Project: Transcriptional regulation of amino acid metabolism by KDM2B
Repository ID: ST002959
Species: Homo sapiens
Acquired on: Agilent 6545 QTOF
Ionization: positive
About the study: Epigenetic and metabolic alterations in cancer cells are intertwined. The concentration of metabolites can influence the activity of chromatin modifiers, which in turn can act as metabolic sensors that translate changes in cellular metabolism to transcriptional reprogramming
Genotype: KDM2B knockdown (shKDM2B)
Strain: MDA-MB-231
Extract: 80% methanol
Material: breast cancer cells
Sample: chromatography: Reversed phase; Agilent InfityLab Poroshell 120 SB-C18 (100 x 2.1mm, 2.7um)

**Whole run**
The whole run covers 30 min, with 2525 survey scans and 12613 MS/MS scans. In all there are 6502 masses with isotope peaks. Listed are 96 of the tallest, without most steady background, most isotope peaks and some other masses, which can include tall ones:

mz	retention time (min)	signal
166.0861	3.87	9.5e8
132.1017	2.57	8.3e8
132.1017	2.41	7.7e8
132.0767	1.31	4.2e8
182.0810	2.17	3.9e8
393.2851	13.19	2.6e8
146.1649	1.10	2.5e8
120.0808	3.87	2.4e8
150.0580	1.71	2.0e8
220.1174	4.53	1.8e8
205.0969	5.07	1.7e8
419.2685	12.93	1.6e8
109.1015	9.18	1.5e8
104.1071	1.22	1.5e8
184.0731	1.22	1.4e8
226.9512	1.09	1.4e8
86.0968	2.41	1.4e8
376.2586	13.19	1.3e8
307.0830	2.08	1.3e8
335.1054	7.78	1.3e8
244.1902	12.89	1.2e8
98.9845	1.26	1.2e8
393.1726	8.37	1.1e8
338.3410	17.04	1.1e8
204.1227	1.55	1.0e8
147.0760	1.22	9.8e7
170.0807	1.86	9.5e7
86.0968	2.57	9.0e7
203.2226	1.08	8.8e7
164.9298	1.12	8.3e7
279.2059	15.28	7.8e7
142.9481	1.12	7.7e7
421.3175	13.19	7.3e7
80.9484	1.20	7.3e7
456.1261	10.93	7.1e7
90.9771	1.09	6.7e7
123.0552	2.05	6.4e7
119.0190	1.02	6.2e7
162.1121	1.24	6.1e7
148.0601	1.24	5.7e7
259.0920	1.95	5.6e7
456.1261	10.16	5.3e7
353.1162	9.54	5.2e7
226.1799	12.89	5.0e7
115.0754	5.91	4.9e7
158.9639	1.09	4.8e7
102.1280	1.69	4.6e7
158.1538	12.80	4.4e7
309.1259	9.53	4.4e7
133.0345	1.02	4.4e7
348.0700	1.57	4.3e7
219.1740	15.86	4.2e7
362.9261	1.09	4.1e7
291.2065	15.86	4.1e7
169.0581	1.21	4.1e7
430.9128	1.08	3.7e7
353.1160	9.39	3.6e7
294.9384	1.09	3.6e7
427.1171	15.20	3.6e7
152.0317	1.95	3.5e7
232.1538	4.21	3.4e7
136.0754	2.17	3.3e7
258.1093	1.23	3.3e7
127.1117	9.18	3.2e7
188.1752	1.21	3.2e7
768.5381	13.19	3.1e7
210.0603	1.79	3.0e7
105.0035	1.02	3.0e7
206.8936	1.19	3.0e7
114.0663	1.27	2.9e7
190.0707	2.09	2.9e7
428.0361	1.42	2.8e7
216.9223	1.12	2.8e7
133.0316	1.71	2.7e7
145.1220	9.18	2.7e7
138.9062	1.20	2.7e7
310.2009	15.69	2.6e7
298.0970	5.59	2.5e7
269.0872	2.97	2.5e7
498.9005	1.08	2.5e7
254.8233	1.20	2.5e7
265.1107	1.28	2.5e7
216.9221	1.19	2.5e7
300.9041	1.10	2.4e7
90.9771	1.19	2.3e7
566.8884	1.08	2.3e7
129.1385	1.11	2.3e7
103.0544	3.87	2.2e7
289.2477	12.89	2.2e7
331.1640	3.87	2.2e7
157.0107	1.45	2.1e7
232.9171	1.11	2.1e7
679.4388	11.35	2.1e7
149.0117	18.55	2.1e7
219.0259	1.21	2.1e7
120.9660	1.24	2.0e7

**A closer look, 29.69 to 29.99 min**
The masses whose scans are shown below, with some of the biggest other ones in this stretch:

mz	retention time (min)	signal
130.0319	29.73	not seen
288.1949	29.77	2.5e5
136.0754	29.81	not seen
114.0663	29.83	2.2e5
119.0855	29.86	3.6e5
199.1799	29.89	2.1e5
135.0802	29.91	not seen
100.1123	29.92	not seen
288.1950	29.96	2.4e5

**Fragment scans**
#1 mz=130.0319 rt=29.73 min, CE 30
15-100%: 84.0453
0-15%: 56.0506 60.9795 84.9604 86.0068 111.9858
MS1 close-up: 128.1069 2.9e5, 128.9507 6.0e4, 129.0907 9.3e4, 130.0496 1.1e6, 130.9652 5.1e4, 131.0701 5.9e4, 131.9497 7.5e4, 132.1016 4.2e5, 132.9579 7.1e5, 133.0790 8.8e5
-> The ion is C5H8NOS+. Possibly formed in the source. Estimated probability 1.00.
Peak formulas, by exact mass: 84.0453 = C4H6NO+ (CH2S lost); 86.0068 = C3H4NS+ (C2H4O lost)

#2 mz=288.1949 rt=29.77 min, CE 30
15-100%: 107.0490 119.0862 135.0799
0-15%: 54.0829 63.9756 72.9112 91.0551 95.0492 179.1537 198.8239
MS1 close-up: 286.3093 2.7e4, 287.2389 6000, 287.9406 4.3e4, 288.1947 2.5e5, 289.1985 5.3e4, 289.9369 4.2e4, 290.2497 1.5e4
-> Likely formula C18H22O2 ([M+NH4]+, ion C18H26NO2+). Estimated probability 0.97.
Peak formulas, by exact mass: 91.0551 = C7H7+; 95.0492 = C6H7O+; 107.0490 = C7H7O+; 119.0862 = C9H11+; 135.0799 = C9H11O+
Candidates for C18H22O2 [M+NH4]+, with the chance of each: Dicumyl peroxide, CC(C)(OOC(C)(C)c1ccccc1)c1ccccc1, p=10%; something else, p=90%

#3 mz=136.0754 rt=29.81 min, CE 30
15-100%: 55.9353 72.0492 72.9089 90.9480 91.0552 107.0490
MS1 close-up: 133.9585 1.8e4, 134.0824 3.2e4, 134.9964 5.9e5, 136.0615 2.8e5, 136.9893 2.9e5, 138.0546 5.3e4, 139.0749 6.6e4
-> The ion is C8H10NO+. Estimated probability 1.00.
Peak formulas, by exact mass: 91.0552 = C7H7+ (CH3NO lost); 107.0490 = C7H7O+ (CH3N lost)

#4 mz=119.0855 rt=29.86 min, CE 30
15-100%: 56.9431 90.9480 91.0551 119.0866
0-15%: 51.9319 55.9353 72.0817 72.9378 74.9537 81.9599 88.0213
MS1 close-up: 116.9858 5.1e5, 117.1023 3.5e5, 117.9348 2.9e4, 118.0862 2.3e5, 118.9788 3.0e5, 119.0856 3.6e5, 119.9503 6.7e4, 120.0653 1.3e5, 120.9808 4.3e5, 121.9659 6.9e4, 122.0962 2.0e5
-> The ion is C9H11+. Possibly formed in the source. Estimated probability 0.97.
Peak formulas, by exact mass: 91.0551 = C7H7+ (C2H4 lost); 119.0866 = precursor

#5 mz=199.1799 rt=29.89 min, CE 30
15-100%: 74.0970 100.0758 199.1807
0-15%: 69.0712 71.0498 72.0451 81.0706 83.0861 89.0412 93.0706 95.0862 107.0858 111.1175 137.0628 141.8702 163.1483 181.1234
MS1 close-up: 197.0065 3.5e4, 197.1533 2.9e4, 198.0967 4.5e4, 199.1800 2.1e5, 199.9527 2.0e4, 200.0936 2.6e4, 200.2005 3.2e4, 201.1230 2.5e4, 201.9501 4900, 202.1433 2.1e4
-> Likely formula C11H22N2O ([M+H]+, ion C11H23N2O+). Estimated probability 0.96.
Peak formulas, by exact mass: 72.0451 = C3H6NO+; 74.0970 = C4H12N+; 81.0706 = C6H9+; 83.0861 = C6H11+; 93.0706 = C7H9+; 95.0862 = C7H11+; 100.0758 = C5H10NO+ (C6H13N lost); 111.1175 = C8H15+ (C3H8N2O lost); 199.1807 = precursor
Candidates for C11H22N2O [M+H]+, with the chance of each: 3-cyclohexyl-1,1-diethylurea, CCN(CC)C(=O)NC1CCCCC1, p=26%; something else, p=74%

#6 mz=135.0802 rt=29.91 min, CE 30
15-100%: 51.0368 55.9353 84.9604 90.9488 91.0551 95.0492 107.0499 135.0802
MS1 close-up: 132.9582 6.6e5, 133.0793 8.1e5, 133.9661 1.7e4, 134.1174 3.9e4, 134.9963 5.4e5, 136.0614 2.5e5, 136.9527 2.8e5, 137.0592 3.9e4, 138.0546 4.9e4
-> The ion is C9H11O+. Estimated probability 1.00.
Peak formulas, by exact mass: 91.0551 = C7H7+ (C2H4O lost); 95.0492 = C6H7O+ (C3H4 lost); 107.0499 = C7H7O+ (C2H4 lost); 135.0802 = precursor

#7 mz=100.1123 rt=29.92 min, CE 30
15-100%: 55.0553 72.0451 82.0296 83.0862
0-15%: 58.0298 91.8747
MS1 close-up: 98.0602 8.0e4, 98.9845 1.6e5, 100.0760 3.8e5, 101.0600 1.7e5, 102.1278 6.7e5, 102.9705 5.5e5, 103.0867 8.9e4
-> The ion is C6H14N+. Estimated probability 0.97.
Peak formulas, by exact mass: 55.0553 = C4H7+ (C2H7N lost); 83.0862 = C6H11+ (NH3 lost)

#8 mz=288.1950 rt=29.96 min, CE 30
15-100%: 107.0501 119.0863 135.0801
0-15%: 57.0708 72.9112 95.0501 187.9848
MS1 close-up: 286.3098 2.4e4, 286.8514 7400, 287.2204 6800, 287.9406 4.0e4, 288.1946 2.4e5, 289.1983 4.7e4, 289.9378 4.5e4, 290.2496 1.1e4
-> Likely formula C18H22O2 ([M+NH4]+, ion C18H26NO2+). Estimated probability 0.97. Likely class: Benzene and substituted derivatives.
Peak formulas, by exact mass: 57.0708 = C4H9+; 95.0501 = C6H7O+; 107.0501 = C7H7O+; 119.0863 = C9H11+; 135.0801 = C9H11O+
Candidates for C18H22O2 [M+NH4]+, with the chance of each: Dicumyl peroxide, CC(C)(OOC(C)(C)c1ccccc1)c1ccccc1, p=10%; something else, p=90%

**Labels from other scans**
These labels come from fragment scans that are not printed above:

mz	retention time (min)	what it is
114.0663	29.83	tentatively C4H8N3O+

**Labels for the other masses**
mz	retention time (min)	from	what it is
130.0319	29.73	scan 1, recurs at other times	C5H8NOS+ (not in the survey scan, so doubtful) (perhaps background, or a peak's tail)
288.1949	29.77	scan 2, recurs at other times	probably C18H22O2 [M+NH4]+ (perhaps background, or a peak's tail)
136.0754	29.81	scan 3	C8H10NO+ (not in the survey scan, so doubtful)
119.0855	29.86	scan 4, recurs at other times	probably C9H11+ (perhaps background, or a peak's tail)
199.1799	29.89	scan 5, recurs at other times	probably C11H22N2O [M+H]+ (perhaps background, or a peak's tail)
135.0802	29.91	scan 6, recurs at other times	C9H11O+ (not in the survey scan, so doubtful) (perhaps background, or a peak's tail)
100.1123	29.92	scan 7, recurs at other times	C6H14N+ (not in the survey scan, so doubtful) (perhaps background, or a peak's tail)
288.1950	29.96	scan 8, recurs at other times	probably C18H22O2 [M+NH4]+ (perhaps background, or a peak's tail)